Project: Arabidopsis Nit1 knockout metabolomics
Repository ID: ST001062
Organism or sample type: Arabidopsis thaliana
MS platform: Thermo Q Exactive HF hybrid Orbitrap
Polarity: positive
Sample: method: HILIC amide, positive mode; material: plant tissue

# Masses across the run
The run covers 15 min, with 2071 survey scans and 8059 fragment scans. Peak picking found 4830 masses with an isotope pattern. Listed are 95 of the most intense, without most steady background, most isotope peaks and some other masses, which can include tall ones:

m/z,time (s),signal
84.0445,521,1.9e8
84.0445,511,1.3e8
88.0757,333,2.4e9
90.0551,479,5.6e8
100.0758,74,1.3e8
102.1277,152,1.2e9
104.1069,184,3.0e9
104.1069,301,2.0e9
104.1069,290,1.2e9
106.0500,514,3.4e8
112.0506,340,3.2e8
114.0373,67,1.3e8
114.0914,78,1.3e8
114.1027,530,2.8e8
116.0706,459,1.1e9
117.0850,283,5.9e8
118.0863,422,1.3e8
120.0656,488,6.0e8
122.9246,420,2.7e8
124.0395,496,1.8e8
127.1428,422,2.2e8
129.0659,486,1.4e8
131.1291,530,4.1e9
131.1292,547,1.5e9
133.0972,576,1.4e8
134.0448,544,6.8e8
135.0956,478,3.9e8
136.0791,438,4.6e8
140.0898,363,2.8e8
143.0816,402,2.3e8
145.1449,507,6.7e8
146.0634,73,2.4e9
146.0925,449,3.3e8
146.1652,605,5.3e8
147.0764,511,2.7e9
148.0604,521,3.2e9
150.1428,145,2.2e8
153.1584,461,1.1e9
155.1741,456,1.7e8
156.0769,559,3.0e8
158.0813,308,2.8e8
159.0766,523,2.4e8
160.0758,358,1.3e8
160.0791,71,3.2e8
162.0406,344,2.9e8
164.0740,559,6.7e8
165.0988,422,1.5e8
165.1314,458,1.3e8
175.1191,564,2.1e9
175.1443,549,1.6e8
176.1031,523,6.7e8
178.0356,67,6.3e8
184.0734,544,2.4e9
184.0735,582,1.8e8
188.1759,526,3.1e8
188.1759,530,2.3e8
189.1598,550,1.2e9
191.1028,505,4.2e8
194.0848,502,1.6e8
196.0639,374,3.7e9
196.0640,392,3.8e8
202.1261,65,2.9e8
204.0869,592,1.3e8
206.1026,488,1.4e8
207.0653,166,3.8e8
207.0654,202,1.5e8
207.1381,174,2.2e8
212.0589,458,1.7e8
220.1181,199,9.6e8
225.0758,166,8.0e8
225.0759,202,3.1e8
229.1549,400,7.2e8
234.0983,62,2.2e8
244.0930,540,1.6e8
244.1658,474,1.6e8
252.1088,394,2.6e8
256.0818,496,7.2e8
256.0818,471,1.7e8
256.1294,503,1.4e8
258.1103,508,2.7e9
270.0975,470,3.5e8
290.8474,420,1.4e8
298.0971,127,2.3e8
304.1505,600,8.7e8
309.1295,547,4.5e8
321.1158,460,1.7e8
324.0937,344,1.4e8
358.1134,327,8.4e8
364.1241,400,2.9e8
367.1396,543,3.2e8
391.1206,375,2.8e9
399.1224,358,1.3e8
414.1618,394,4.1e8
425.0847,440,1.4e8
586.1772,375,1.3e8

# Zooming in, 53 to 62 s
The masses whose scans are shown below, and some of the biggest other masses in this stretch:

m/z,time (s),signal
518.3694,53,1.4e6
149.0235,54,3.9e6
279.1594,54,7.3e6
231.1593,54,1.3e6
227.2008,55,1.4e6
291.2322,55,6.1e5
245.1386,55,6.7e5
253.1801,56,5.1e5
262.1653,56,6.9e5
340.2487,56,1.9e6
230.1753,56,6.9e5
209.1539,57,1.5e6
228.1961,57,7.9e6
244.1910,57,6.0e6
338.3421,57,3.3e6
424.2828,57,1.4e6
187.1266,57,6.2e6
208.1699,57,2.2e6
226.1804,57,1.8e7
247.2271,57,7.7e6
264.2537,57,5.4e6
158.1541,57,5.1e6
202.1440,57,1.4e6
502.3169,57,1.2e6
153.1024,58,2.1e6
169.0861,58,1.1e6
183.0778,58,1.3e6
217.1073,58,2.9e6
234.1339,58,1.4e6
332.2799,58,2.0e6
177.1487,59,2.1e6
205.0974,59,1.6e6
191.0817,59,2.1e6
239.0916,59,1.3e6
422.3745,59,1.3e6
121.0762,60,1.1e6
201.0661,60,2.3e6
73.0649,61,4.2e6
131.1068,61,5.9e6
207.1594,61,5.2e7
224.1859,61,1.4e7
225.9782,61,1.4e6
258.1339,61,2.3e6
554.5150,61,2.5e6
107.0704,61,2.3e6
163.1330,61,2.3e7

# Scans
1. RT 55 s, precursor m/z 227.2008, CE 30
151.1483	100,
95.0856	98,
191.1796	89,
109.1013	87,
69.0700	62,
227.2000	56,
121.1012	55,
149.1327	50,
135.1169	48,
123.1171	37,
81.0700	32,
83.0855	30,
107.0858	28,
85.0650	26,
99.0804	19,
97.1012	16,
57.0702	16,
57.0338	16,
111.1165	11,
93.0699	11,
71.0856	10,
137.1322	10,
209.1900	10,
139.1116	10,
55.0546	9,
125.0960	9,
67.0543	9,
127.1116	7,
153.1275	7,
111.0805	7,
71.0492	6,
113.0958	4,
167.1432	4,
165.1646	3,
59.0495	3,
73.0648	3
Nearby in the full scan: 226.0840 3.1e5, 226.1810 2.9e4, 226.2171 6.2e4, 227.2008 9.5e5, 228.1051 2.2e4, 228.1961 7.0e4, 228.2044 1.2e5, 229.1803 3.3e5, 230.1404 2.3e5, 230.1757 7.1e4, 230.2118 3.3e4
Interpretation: Composition C14H27O2+; not identified further. Confidence 1.00.
Assigned peaks:
  55.0546: C4H7+
  57.0338: C3H5O+
  57.0702: C4H9+
  67.0543: C5H7+
  69.0700: C5H9+
  71.0492: C4H7O+
  71.0856: C5H11+
  81.0700: C6H9+
  83.0855: C6H11+
  85.0650: C5H9O+
  93.0699: C7H9+
  95.0856: C7H11+
  97.1012: C7H13+
  99.0804: C6H11O+
  107.0858: C8H11+
  109.1013: C8H13+
  111.0805: C7H11O+
  111.1165: C8H15+
  121.1012: C9H13+
  123.1171: C9H15+
  125.0960: C8H13O+
  127.1116: C8H15O+
  137.1322: C10H17+
  139.1116: C9H15O+
  149.1327: C11H17+
  151.1483: C11H19+
  153.1275: C10H17O+
  191.1796: C14H23+
  209.1900: C14H25O+
  227.2000: C14H27O2+ precursor

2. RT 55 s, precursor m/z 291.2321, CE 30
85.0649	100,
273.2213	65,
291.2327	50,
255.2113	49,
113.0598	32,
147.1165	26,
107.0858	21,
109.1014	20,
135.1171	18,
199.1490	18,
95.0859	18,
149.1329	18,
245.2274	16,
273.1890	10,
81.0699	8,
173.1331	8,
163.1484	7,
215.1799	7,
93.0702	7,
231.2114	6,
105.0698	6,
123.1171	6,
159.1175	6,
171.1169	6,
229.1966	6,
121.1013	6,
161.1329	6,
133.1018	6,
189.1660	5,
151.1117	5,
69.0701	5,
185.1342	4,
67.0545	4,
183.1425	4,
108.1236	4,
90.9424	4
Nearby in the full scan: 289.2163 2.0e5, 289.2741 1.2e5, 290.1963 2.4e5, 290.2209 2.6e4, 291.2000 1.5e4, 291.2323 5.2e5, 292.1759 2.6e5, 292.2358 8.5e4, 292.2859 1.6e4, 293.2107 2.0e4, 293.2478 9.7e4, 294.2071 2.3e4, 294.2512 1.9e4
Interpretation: Ion C19H31O2+, likely [M+H]+ of C19H30O2; structure open. Confidence 0.74.
Assigned peaks:
  67.0545: C5H7+
  69.0701: C5H9+
  81.0699: C6H9+
  85.0649: C5H9O+
  93.0702: C7H9+
  95.0859: C7H11+
  105.0698: C8H9+
  107.0858: C8H11+
  109.1014: C8H13+
  113.0598: C6H9O2+
  121.1013: C9H13+
  123.1171: C9H15+
  133.1018: C10H13+
  135.1171: C10H15+
  147.1165: C11H15+
  149.1329: C11H17+
  151.1117: C10H15O+
  159.1175: C12H15+
  161.1329: C12H17+
  163.1484: C12H19+
  173.1331: C13H17+
  215.1799: C16H23+
  231.2114: C17H27+
  245.2274: C18H29+
  255.2113: C19H27+
  273.2213: C19H29O+
  291.2327: C19H31O2+ precursor

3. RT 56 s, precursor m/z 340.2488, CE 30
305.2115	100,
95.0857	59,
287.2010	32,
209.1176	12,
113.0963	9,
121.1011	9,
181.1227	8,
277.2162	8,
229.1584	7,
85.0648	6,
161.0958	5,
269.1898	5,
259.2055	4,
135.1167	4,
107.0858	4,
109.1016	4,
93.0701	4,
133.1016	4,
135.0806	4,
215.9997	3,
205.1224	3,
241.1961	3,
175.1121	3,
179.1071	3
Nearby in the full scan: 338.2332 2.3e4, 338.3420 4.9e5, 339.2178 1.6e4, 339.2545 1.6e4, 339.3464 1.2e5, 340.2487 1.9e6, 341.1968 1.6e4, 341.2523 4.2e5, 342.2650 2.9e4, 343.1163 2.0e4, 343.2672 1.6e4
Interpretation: Ion C19H34NO4+, likely [M+NH4]+ of C19H30O4; structure open. Confidence 0.98.
Assigned peaks:
  85.0648: C5H9O+
  93.0701: C7H9+
  95.0857: C7H11+
  107.0858: C8H11+
  109.1016: C8H13+
  113.0963: C7H13O+
  121.1011: C9H13+
  133.1016: C10H13+
  135.1167: C10H15+
  161.0958: C11H13O+
  181.1227: C11H17O2+
  209.1176: C12H17O3+
  229.1584: C16H21O+
  259.2055: C18H27O+
  269.1898: C19H25O+
  277.2162: C18H29O2+
  287.2010: C19H27O2+
  305.2115: C19H29O3+

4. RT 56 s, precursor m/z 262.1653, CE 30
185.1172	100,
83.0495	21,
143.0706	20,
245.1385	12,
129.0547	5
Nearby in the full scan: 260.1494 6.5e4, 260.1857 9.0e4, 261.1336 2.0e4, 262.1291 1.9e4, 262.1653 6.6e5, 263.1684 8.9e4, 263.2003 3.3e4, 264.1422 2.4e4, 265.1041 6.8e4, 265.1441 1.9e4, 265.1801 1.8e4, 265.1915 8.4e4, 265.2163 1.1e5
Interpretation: Composition C12H24NO5+; not identified further. Confidence 0.99.
Assigned peaks:
  83.0495: C5H7O+
  129.0547: C6H9O3+
  143.0706: C7H11O3+
  185.1172: C10H17O3+
  245.1385: C12H21O5+

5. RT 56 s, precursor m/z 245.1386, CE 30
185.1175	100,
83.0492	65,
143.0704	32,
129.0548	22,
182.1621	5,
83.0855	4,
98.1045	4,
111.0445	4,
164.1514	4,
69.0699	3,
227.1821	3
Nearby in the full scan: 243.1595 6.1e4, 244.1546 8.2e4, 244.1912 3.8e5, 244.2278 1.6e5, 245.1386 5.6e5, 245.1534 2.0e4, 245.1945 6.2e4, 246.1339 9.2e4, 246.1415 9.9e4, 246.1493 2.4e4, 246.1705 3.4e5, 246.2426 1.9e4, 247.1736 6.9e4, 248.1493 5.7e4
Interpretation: Comes out with scan 4, whose fragments include this mass, so it may be a piece broken off in the ion source. From this scan alone: Ion C12H21O5+, likely [M+H]+ of C12H20O5; structure open. Confidence 0.93.
Assigned peaks:
  83.0492: C5H7O+
  83.0855: C6H11+
  129.0548: C6H9O3+
  143.0704: C7H11O3+
  185.1175: C10H17O3+

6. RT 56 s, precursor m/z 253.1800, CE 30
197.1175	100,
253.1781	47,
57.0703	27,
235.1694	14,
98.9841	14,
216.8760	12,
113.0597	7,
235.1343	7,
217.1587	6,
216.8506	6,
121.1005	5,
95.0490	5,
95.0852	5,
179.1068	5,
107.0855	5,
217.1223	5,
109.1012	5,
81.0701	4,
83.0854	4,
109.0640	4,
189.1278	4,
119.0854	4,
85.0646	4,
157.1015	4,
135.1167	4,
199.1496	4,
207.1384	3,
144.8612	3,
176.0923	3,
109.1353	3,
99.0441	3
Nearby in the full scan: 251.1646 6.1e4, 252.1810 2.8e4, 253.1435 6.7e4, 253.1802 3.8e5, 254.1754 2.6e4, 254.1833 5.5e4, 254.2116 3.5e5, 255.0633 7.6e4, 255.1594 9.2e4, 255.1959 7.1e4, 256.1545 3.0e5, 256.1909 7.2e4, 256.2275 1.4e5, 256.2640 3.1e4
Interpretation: Composition C15H25O3+; not identified further. Confidence 0.99.
Assigned peaks:
  57.0703: C4H9+
  81.0701: C6H9+
  83.0854: C6H11+
  95.0490: C6H7O+
  95.0852: C7H11+
  107.0855: C8H11+
  109.1012: C8H13+
  113.0597: C6H9O2+
  121.1005: C9H13+
  179.1068: C11H15O2+
  197.1175: C11H17O3+
  217.1587: C15H21O+
  235.1694: C15H23O2+
  253.1781: C15H25O3+ precursor

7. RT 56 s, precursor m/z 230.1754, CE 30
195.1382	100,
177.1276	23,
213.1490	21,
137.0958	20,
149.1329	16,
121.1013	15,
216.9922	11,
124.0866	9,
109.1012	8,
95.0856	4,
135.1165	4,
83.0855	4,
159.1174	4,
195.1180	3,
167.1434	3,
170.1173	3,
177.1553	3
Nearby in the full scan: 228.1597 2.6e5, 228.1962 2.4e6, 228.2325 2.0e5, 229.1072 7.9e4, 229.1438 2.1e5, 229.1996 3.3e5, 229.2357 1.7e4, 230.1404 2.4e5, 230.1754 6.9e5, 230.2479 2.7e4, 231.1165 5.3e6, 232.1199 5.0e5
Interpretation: Ion C12H24NO3+, likely [M+NH4]+ of C12H20O3; structure open. Confidence 0.94. Class: Lactones.
Assigned peaks:
  95.0856: C7H11+
  109.1012: C8H13+
  121.1013: C9H13+
  135.1165: C10H15+
  137.0958: C9H13O+
  149.1329: C11H17+
  177.1276: C12H17O+
  195.1382: C12H19O2+
  213.1490: C12H21O3+

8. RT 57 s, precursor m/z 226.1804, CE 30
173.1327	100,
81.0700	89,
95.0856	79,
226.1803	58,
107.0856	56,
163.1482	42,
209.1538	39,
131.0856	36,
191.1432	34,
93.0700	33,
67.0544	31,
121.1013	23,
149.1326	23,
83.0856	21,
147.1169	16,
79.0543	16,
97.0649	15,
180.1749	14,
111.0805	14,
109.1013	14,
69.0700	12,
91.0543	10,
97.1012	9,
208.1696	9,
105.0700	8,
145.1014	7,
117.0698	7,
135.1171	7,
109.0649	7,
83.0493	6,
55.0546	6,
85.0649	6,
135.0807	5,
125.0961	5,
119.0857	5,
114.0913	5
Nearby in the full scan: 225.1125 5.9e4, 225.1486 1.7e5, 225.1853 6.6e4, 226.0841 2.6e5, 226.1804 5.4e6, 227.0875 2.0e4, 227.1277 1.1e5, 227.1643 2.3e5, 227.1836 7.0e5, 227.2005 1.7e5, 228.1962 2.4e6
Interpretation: Composition C13H24NO2+; not identified further. Confidence 1.00.
Assigned peaks:
  55.0546: C4H7+
  67.0544: C5H7+
  69.0700: C5H9+
  79.0543: C6H7+
  81.0700: C6H9+
  83.0493: C5H7O+
  83.0856: C6H11+
  85.0649: C5H9O+
  91.0543: C7H7+
  93.0700: C7H9+
  95.0856: C7H11+
  97.0649: C6H9O+
  97.1012: C7H13+
  105.0700: C8H9+
  107.0856: C8H11+
  109.0649: C7H9O+
  109.1013: C8H13+
  111.0805: C7H11O+
  114.0913: C6H12NO+
  117.0698: C9H9+
  119.0857: C9H11+
  121.1013: C9H13+
  125.0961: C8H13O+
  131.0856: C10H11+
  135.1171: C10H15+
  145.1014: C11H13+
  147.1169: C11H15+
  149.1326: C11H17+
  163.1482: C12H19+
  173.1327: C13H17+
  180.1749: C12H22N+
  191.1432: C13H19O+
  208.1696: C13H22NO+
  209.1538: C13H21O2+
  226.1803: C13H24NO2+ precursor

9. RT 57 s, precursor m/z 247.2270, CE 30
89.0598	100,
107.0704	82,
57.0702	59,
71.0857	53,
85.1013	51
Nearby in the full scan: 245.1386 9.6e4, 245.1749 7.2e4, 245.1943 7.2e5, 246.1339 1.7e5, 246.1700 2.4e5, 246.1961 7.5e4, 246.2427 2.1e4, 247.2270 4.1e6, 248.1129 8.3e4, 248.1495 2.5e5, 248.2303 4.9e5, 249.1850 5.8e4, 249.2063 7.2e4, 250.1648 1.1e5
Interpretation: Composition C14H31O3+; not identified further. Confidence 1.00.
Assigned peaks:
  57.0702: C4H9+
  71.0857: C5H11+
  85.1013: C6H13+
  107.0704: C4H11O3+

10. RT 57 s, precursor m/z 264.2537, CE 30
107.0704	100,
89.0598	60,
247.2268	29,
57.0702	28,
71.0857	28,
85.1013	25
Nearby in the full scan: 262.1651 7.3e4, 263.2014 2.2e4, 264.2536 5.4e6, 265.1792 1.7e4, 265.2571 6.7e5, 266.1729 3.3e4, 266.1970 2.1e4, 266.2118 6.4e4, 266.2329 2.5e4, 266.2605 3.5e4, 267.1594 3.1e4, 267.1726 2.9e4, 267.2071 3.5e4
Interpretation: Ion C14H34NO3+, likely [M+NH4]+ of C14H30O3; structure open. Confidence 0.97.
Ranked candidates for C14H30O3 [M+NH4]+:
  2-(2-decoxyethoxy)ethanol, CCCCCCCCCCOCCOCCO (0.24)
  2-[2-(8-methylnonoxy)ethoxy]ethanol, CC(C)CCCCCCCOCCOCCO (0.08)
  2-[2-(7-methylnonoxy)ethoxy]ethanol, CCC(C)CCCCCCOCCOCCO (0.04)
  other (0.64)
Assigned peaks:
  57.0702: C4H9+
  71.0857: C5H11+
  85.1013: C6H13+
  107.0704: C4H11O3+
  247.2268: C14H31O3+

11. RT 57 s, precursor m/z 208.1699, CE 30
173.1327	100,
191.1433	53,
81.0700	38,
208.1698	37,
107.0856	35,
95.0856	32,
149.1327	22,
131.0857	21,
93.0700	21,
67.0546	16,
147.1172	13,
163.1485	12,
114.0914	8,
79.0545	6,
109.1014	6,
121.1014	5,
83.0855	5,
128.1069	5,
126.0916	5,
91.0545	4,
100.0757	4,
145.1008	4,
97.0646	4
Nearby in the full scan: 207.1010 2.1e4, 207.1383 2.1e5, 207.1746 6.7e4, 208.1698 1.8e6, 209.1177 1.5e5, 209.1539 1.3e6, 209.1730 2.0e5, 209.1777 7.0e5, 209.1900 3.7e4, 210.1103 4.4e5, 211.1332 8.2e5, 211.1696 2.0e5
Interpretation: Composition C13H22NO+; not identified further. Confidence 0.99.
Assigned peaks:
  67.0546: C5H7+
  79.0545: C6H7+
  81.0700: C6H9+
  83.0855: C6H11+
  91.0545: C7H7+
  93.0700: C7H9+
  95.0856: C7H11+
  107.0856: C8H11+
  109.1014: C8H13+
  114.0914: C6H12NO+
  121.1014: C9H13+
  126.0916: C7H12NO+
  128.1069: C7H14NO+
  131.0857: C10H11+
  147.1172: C11H15+
  149.1327: C11H17+
  163.1485: C12H19+
  173.1327: C13H17+
  191.1433: C13H19O+
  208.1698: C13H22NO+ precursor

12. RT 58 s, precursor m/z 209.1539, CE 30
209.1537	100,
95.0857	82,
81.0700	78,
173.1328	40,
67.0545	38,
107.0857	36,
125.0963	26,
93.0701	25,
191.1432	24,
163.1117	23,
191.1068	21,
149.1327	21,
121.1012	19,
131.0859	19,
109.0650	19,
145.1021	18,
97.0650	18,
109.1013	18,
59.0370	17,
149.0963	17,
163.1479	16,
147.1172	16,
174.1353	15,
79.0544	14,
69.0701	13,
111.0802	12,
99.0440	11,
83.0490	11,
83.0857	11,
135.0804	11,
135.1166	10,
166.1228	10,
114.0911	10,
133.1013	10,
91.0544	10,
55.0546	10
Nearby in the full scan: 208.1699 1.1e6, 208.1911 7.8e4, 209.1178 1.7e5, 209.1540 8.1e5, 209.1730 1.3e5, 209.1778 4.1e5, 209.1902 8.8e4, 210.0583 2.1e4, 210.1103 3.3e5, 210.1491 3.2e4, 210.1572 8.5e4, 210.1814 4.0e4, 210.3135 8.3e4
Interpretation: Composition C13H21O2+; not identified further. Confidence 1.00.
Assigned peaks:
  55.0546: C4H7+
  67.0545: C5H7+
  69.0701: C5H9+
  79.0544: C6H7+
  81.0700: C6H9+
  83.0490: C5H7O+
  83.0857: C6H11+
  91.0544: C7H7+
  93.0701: C7H9+
  95.0857: C7H11+
  97.0650: C6H9O+
  99.0440: C5H7O2+
  107.0857: C8H11+
  109.0650: C7H9O+
  109.1013: C8H13+
  111.0802: C7H11O+
  121.1012: C9H13+
  125.0963: C8H13O+
  131.0859: C10H11+
  133.1013: C10H13+
  135.0804: C9H11O+
  135.1166: C10H15+
  145.1021: C11H13+
  147.1172: C11H15+
  149.0963: C10H13O+
  149.1327: C11H17+
  163.1117: C11H15O+
  163.1479: C12H19+
  173.1328: C13H17+
  191.1432: C13H19O+
  209.1537: C13H21O2+ precursor

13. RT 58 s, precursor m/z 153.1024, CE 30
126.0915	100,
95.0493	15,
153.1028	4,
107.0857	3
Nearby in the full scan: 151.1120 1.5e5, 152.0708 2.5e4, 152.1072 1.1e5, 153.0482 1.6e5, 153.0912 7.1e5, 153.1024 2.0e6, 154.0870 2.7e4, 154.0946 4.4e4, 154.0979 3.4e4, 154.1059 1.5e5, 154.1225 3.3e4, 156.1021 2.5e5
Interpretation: Composition C8H13N2O+; not identified further. Confidence 0.98.
Assigned peaks:
  95.0493: C6H7O+
  126.0915: C7H12NO+
  153.1028: C8H13N2O+ precursor

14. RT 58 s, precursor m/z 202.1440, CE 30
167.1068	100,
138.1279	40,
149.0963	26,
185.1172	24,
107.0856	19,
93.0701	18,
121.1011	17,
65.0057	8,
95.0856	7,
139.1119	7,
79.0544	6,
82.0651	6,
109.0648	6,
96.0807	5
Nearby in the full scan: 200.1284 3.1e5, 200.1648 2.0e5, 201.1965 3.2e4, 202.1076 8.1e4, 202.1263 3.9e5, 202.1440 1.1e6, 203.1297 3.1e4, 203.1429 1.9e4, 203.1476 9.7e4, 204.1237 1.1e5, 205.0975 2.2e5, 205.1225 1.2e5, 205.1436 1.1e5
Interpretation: Composition C10H20NO3+; not identified further. Confidence 1.00.
Assigned peaks:
  79.0544: C6H7+
  93.0701: C7H9+
  95.0856: C7H11+
  107.0856: C8H11+
  109.0648: C7H9O+
  121.1011: C9H13+
  139.1119: C9H15O+
  149.0963: C10H13O+
  167.1068: C10H15O2+
  185.1172: C10H17O3+

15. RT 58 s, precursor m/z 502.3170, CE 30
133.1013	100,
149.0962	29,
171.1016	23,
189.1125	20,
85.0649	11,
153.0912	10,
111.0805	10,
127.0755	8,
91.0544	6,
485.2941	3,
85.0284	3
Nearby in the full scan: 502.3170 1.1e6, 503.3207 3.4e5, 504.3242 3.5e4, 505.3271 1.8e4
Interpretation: Level 3: C29H40O6 | [M+NH4]+ | c1(CCC)ccc(C2OC(C(O)CO)C3OC(c4ccc(CCC)cc4)OC(CCC)C3O2)cc1 or isomer.
Assigned peaks:
  85.0649: C5H9O+
  91.0544: C7H7+
  133.1013: C10H13+
  149.0962: C10H13O+
  153.0912: C9H13O2+
  171.1016: C9H15O3+
  189.1125: C9H17O4+

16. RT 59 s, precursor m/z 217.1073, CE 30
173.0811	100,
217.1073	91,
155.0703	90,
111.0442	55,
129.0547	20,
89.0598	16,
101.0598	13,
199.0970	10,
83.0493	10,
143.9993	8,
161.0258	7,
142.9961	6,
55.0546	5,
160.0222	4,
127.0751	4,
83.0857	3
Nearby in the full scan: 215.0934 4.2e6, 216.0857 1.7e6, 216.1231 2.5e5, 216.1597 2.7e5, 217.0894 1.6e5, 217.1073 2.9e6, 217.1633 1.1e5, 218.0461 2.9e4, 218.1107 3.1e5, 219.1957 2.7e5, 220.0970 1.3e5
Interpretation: Composition C10H17O5+; not identified further. Confidence 0.99.
Assigned peaks:
  55.0546: C4H7+
  83.0493: C5H7O+
  89.0598: C4H9O2+
  101.0598: C5H9O2+
  111.0442: C6H7O2+
  129.0547: C6H9O3+
  155.0703: C8H11O3+
  173.0811: C8H13O4+
  199.0970: C10H15O4+
  217.1073: C10H17O5+ precursor

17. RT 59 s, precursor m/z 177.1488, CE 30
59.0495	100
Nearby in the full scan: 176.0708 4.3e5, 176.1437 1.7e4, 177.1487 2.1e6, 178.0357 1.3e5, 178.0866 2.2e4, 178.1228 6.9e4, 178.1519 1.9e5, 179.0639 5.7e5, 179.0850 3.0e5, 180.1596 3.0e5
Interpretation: Ion C9H21O3+, likely [M+H]+ of C9H20O3; structure open. Confidence 0.98.
Assigned peaks:
  59.0495: C3H7O+

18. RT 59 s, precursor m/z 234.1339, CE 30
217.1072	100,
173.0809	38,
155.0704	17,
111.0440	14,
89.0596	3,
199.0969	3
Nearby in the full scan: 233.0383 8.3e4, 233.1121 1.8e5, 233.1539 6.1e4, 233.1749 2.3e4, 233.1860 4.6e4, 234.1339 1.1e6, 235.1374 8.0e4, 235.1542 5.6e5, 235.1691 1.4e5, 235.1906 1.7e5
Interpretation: Composition C10H20NO5+; not identified further. Confidence 1.00.
Assigned peaks:
  111.0440: C6H7O2+
  155.0704: C8H11O3+
  173.0809: C8H13O4+
  217.1072: C10H17O5+

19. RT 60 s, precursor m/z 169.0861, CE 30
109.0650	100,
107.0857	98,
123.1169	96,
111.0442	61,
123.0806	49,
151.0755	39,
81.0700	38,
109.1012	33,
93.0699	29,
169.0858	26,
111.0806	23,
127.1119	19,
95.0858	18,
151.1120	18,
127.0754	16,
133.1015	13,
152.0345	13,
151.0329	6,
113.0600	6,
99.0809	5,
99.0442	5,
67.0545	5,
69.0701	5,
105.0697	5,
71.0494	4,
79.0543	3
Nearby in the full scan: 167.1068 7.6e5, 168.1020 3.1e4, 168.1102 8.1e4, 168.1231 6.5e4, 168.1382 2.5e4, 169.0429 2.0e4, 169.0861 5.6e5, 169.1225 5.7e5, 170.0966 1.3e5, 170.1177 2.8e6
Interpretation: Ion C9H13O3+, likely [M+H]+ of C9H12O3; structure open. Confidence 0.76. The spectrum may be mixed.
Assigned peaks:
  67.0545: C5H7+
  69.0701: C5H9+
  81.0700: C6H9+
  93.0699: C7H9+
  95.0858: C7H11+
  99.0442: C5H7O2+
  99.0809: C6H11O+
  105.0697: C8H9+
  107.0857: C8H11+
  109.0650: C7H9O+
  111.0442: C6H7O2+
  111.0806: C7H11O+
  113.0600: C6H9O2+
  123.0806: C8H11O+
  127.0754: C7H11O2+
  151.0755: C9H11O2+
  169.0858: C9H13O3+ precursor

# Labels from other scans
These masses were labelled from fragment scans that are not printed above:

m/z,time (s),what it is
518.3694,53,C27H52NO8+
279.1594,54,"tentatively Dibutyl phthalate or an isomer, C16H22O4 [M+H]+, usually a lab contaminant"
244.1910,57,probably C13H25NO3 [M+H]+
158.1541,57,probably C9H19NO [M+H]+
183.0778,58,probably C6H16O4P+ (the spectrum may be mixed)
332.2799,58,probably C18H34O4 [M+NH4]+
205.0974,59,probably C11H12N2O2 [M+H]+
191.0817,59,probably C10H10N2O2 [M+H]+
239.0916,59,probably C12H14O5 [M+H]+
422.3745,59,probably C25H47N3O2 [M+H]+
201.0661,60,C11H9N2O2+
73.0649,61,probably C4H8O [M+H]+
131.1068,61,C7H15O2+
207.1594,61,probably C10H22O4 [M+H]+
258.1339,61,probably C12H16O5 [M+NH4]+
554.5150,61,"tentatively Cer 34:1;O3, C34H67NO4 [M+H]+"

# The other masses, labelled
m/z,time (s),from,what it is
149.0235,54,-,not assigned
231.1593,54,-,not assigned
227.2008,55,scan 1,C14H27O2+
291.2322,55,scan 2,probably C19H30O2 [M+H]+
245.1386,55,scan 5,probably C12H20O5 [M+H]+
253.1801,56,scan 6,C15H25O3+
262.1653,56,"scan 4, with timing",probably [M+NH4]+ of the molecule that gives 245.1386 (C12H20O5)
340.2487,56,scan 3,probably C19H30O4 [M+NH4]+
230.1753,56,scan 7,probably C12H20O3 [M+NH4]+
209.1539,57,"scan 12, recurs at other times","C13H21O2+ (perhaps background, or a peak's tail)"
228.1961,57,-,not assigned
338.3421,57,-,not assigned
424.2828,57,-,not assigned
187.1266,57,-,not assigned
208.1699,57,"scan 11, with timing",probably [M+H-2H2O]+ of the molecule that gives 244.1910 (C13H25NO3)
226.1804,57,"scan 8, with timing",probably [M+H-H2O]+ of the molecule that gives 244.1910 (C13H25NO3)
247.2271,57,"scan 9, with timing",probably [M+H]+ of the molecule that gives 264.2537 (C14H30O3)
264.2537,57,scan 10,probably C14H30O3 [M+NH4]+
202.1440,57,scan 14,C10H20NO3+
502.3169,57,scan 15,"tentatively CCCc1ccc(C2OC(C(O)CO)C3OC(c4ccc(CCC)cc4)OC(CCC)C3O2)cc1 or an isomer, C29H40O6 [M+NH4]+"
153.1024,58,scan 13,C8H13N2O+
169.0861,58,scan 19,probably C9H12O3 [M+H]+ (the spectrum may be mixed)
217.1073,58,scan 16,C10H17O5+
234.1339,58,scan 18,C10H20NO5+
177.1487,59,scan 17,probably C9H20O3 [M+H]+
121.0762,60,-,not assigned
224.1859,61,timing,probably [M+NH4]+ of the molecule that gives 207.1594 (C10H22O4)
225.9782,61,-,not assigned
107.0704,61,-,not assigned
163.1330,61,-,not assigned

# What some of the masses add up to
- At 55 s, 2 masses probably come from one molecule, C12H20O5: 245.1386 [M+H]+ and 262.1653 [M+NH4]+.
- At 57 s, 3 masses probably come from one molecule, C13H25NO3: 244.1910 [M+H]+, 226.1804 [M+H-H2O]+ and 208.1699 [M+H-2H2O]+.
- At 57 s, 2 masses probably come from one molecule, C14H30O3: 264.2537 [M+NH4]+ and 247.2271 [M+H]+.
- At 61 s, 2 masses probably come from one molecule, C10H22O4: 207.1594 [M+H]+ and 224.1859 [M+NH4]+.